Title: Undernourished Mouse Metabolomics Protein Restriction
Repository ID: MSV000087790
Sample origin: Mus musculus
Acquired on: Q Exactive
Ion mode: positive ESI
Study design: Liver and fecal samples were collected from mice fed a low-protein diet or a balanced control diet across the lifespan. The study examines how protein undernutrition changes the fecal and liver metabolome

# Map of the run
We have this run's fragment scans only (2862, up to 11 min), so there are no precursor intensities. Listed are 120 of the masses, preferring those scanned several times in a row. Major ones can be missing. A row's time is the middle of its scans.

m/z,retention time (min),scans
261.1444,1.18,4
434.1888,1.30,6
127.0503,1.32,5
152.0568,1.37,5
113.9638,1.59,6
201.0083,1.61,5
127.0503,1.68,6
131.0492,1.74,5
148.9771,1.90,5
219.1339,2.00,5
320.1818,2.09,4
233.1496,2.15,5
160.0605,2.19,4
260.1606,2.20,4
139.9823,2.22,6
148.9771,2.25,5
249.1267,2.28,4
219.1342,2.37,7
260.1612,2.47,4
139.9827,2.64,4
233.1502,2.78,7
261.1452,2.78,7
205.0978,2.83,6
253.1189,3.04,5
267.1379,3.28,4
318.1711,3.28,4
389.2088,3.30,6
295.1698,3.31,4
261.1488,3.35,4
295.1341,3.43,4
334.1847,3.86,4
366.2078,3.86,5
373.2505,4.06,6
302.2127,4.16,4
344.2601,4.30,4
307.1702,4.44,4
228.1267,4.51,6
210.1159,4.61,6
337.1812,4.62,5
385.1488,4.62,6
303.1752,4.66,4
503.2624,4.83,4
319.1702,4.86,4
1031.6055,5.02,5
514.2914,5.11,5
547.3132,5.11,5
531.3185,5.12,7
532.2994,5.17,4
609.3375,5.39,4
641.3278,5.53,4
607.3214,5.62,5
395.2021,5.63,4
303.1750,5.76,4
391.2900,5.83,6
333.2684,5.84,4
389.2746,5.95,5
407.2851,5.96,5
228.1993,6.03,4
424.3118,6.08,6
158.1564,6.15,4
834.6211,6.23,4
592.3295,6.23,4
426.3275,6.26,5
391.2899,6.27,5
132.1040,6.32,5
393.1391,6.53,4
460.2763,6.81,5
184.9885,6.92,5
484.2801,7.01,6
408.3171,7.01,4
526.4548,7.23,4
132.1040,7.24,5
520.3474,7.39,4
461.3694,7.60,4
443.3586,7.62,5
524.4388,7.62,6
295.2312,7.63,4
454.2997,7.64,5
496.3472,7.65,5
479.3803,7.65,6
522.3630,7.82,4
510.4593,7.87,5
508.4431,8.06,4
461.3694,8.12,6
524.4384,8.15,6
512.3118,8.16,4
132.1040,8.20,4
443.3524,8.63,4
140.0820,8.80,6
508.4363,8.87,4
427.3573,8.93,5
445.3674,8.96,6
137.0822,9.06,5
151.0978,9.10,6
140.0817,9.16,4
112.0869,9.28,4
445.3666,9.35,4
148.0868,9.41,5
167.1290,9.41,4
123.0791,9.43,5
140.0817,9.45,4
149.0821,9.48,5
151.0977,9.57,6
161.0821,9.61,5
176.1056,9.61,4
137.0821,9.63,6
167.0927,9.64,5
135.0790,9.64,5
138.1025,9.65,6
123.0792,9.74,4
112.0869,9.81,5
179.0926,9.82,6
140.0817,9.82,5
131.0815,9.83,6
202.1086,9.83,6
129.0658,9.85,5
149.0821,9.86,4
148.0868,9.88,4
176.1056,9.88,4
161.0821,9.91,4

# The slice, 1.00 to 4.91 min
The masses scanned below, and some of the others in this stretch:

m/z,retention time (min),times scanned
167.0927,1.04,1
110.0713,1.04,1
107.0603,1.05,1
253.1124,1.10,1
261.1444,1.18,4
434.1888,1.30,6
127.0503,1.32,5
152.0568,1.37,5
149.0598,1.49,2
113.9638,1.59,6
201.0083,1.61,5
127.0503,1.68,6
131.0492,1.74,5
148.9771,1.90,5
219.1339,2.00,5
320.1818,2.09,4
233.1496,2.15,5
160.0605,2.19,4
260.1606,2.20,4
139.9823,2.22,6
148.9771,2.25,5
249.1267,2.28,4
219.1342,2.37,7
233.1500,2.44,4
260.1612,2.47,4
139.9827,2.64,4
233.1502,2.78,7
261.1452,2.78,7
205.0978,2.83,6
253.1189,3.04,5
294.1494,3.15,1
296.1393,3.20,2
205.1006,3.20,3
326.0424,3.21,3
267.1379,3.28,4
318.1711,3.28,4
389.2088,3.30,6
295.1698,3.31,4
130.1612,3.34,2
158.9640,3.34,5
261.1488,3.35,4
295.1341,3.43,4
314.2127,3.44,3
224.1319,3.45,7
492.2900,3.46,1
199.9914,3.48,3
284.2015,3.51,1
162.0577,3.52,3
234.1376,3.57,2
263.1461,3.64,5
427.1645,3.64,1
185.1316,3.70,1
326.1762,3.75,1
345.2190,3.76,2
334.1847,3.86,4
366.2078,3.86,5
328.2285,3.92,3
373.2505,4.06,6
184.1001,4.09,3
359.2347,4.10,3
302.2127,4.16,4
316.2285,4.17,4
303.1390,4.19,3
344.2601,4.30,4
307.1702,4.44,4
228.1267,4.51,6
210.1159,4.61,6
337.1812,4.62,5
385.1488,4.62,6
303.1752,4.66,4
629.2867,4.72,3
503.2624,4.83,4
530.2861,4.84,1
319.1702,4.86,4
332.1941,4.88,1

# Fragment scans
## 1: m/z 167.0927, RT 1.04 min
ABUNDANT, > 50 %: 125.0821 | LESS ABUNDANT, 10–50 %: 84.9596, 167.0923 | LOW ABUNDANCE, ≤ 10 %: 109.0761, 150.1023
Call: Likely formula C7H10N4O ([M+H]+, ion C7H11N4O+). (p = 0.81). Likely class: Organonitrogen compounds.
Ranked candidates for C7H10N4O [M+H]+: CC(=O)Nc1nc(C)nc(C)n1 (in silico) (0.09); CC(=O)Nc1nnc(C)c(C)n1 (in silico) (0.08); not listed (0.83)
Peaks: 109.0761 = C6H9N2+ loss of CH2N2O; 125.0821 = C5H9N4+ loss of C2H2O; 167.0923 = C7H11N4O+ (precursor)

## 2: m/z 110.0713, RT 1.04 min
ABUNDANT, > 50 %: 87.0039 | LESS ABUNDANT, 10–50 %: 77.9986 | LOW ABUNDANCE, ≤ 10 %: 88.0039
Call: Composition C5H8N3+; not identified further. A better scan would help confirm this. Much of the strong signal is not assigned to this ion.

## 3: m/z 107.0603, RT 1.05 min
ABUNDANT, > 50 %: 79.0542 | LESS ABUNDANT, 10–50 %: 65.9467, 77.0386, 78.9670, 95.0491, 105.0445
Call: Composition C6H7N2+; not identified further.

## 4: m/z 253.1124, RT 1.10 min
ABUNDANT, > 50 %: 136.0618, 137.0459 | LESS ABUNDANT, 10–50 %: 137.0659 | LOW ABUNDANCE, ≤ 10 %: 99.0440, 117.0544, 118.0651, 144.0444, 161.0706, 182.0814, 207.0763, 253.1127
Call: Best ion formula, uncertain: C10H14N5O3+. The selected precursor is its M+1 isotope peak. (p = 0.56)

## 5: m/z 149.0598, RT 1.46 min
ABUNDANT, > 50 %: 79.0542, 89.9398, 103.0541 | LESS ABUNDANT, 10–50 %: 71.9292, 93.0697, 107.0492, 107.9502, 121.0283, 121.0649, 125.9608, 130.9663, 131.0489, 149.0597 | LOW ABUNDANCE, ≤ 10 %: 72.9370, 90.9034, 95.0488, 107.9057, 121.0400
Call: Likely formula C9H8O2 ([M+H]+, ion C9H9O2+). (p = 0.87).
Peaks: 79.0542 = C6H7+ loss of C3H2O2; 93.0697 = C7H9+ loss of C2O2; 95.0488 = C6H7O+ loss of C3H2O; 103.0541 = C8H7+ loss of CH2O2; 107.0492 = C7H7O+ loss of C2H2O; 121.0283 = C7H5O2+ loss of C2H4; 121.0649 = C8H9O+ loss of CO; 131.0489 = C9H7O+ loss of H2O; 149.0597 = C9H9O2+ (precursor)

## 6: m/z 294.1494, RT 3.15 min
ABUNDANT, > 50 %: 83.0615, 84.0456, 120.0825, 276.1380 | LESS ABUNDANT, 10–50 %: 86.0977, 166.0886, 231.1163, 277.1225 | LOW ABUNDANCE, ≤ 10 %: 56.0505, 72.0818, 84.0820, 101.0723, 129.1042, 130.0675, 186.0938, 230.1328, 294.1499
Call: Mass differences fit NH3 to 277.1225, H2O to 276.1380.

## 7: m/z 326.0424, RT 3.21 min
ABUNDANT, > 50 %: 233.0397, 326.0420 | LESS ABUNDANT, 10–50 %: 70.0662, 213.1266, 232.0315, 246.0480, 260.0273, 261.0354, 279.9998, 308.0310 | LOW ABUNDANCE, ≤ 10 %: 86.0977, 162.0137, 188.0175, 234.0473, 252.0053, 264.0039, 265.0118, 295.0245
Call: Mass differences fit H2O to 308.0310, C2H6O to 279.9998.

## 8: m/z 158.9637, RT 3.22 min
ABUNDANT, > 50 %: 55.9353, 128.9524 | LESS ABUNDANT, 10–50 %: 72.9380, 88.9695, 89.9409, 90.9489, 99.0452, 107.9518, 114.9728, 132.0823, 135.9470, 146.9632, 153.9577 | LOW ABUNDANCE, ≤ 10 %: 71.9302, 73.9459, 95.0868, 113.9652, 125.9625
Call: Likely salt cluster ion. (p = 0.80)

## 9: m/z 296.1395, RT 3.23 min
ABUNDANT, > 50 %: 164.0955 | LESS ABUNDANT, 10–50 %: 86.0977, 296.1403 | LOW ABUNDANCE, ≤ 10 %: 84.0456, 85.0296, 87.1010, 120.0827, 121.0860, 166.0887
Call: Best ion formula, uncertain: C17H18N3O2+. The call may need more than this one scan.

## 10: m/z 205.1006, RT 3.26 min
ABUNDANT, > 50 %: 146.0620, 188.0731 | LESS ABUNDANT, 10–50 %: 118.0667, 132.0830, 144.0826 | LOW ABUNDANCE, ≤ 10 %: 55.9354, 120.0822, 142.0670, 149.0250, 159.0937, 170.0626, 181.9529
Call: Best ion formula, uncertain: C16H13+. Possibly formed in the source. Much of the strong signal is not assigned to this ion.

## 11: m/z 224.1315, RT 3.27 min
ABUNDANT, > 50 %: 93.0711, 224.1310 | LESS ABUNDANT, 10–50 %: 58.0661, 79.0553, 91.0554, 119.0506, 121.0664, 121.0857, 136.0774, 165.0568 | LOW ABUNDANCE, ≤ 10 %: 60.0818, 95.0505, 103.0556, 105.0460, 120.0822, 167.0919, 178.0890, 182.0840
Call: Mass differences fit C3H9N to 165.0568. Fragments with one fitting formula: 121.0857 C5H13O3+.

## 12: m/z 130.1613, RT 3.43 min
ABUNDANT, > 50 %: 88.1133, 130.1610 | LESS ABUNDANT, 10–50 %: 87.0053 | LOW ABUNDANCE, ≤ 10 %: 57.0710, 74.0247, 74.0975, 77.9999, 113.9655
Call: Mass differences fit C3H6 to 88.1133, C4H8 to 74.0975.

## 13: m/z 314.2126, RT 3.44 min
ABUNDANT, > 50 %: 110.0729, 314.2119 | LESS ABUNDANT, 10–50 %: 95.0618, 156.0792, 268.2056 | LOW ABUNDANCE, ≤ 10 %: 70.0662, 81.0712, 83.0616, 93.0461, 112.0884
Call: Mass differences fit CH2O2 to 268.2056. Ranked ion formulas (unconfirmed): C20H28NO2+ 0.43.

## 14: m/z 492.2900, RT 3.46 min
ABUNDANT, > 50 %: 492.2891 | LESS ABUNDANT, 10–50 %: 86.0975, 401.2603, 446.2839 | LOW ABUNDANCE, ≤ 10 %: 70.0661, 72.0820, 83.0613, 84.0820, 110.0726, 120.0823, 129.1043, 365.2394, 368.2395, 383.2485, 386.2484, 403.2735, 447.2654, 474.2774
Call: Mass differences fit H2O to 474.2774, CH2O2 to 446.2839.

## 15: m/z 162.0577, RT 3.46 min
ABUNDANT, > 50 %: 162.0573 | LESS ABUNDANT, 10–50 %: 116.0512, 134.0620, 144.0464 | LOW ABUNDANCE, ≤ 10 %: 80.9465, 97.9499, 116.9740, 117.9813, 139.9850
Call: Best ion formula, uncertain: C6H12NO2S+. The call may need more than this one scan.

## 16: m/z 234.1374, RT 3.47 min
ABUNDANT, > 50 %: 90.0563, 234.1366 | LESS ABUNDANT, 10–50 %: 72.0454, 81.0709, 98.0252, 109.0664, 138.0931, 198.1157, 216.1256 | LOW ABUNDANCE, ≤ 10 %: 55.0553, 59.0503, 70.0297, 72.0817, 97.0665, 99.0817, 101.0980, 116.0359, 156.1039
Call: Mass differences fit H2O to 216.1256, 2 H2O to 198.1157.

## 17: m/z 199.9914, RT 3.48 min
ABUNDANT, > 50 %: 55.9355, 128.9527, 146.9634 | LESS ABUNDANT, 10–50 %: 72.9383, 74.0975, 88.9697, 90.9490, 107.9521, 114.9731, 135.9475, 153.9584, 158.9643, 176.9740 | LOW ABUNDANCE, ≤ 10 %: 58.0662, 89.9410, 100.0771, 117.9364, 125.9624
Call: Likely inorganic or metal-containing ion. (p = 0.80)

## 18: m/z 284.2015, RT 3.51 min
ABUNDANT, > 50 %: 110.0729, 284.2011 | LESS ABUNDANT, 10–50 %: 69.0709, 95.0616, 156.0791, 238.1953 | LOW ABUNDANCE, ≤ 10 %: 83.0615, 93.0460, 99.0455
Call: Mass differences fit CH2O2 to 238.1953. Ranked ion formulas (unconfirmed): C19H26NO+ 0.35.

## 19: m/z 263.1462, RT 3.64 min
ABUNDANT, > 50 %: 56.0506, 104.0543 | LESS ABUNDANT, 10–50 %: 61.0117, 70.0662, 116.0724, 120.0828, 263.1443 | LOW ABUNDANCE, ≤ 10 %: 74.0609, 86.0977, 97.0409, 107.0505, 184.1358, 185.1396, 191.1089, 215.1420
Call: Best ion formula, uncertain: C8H19N6O4+. The call may need more than this one scan. Much of the strong signal is not assigned to this ion.

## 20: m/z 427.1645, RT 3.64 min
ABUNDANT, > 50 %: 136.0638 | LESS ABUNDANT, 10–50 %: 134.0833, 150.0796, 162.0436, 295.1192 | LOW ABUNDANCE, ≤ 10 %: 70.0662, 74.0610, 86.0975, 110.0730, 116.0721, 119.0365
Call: Unassigned.

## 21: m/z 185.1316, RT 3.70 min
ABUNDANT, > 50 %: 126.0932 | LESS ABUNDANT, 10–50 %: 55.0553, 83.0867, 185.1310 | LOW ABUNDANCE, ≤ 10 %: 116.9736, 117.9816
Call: Best ion formula, uncertain: C14H17+. Possibly formed in the source.

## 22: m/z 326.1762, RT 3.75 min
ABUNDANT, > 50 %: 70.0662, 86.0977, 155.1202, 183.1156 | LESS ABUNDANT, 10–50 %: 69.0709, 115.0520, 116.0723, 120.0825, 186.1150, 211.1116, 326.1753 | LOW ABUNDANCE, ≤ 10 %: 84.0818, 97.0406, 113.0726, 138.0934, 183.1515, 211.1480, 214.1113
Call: Best ion formula, uncertain: C20H24NO3+. A better scan would help confirm this.

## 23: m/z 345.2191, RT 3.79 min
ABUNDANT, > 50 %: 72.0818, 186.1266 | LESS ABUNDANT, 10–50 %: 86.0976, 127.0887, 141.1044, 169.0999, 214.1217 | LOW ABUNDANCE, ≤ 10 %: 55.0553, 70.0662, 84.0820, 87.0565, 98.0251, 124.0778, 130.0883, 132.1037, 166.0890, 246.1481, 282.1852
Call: Best ion formula, uncertain: C20H29N2O3+. A better scan would help confirm this.

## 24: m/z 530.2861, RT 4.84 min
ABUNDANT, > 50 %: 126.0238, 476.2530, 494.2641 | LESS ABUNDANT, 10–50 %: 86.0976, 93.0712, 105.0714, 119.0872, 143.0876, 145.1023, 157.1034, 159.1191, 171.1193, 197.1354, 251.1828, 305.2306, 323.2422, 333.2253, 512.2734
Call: Best ion formula, uncertain: C28H40N3O7+.

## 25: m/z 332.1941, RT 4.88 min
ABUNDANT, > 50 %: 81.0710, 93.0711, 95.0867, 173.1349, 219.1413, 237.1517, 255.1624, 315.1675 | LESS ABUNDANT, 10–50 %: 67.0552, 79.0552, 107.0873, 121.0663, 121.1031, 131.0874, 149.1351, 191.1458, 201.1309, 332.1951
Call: Mass differences fit NH3 to 315.1675.

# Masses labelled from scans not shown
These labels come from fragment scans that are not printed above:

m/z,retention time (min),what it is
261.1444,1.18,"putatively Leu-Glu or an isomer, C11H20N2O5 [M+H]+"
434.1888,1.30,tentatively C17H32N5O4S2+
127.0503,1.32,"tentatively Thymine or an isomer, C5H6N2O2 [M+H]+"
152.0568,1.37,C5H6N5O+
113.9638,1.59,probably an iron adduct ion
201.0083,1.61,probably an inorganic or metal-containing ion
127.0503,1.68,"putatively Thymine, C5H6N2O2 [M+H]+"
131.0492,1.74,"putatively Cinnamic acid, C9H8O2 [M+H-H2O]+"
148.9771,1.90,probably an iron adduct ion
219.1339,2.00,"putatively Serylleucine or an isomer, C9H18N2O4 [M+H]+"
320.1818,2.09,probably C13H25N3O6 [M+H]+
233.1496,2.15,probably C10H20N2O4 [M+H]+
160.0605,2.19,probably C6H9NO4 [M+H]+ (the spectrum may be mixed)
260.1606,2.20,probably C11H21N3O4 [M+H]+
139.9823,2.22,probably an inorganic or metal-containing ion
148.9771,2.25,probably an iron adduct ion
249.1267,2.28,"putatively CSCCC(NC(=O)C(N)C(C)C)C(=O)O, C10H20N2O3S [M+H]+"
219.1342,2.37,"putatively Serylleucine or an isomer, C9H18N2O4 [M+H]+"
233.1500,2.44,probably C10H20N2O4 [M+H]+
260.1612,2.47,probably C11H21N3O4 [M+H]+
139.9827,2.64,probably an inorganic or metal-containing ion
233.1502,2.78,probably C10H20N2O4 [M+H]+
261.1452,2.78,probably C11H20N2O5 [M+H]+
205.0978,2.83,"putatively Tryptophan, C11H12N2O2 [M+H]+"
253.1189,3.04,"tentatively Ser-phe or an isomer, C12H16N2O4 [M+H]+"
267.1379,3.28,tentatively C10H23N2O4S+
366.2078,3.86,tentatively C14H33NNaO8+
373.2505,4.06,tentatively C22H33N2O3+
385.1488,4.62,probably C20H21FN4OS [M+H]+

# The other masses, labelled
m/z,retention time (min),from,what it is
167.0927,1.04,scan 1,probably C7H10N4O [M+H]+
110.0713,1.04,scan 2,probably C5H8N3+ (the spectrum may be mixed)
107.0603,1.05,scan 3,probably C6H7N2+
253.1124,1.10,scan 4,perhaps an isotope peak of C10H14N5O3+
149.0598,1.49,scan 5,probably C9H8O2 [M+H]+
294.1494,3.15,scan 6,no label
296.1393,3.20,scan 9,tentatively C17H18N3O2+
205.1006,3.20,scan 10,tentatively C16H13+ (the spectrum may be mixed)
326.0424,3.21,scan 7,no label
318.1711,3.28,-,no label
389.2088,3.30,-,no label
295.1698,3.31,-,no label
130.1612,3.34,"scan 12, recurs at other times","no label (perhaps background, or a peak's tail)"
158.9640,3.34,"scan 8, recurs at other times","probably a salt cluster ion (perhaps background, or a peak's tail)"
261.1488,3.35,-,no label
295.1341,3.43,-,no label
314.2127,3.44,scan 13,no label
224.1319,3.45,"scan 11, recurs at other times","no label (perhaps background, or a peak's tail)"
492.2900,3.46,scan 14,no label
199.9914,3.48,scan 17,probably an inorganic or metal-containing ion
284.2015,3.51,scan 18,no label
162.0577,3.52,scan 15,tentatively C6H12NO2S+
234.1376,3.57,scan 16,no label
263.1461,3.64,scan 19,tentatively C8H19N6O4+ (the spectrum may be mixed)
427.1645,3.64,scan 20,no label
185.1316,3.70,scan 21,tentatively C14H17+
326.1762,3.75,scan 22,tentatively C20H24NO3+
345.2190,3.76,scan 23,tentatively C20H29N2O3+
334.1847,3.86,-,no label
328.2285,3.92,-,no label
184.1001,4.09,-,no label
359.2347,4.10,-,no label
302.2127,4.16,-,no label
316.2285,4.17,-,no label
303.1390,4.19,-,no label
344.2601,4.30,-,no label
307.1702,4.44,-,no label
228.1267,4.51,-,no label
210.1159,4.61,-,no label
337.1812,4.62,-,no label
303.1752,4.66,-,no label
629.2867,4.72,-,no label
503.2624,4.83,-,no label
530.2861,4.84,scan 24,tentatively C28H40N3O7+
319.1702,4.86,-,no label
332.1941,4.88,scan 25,no label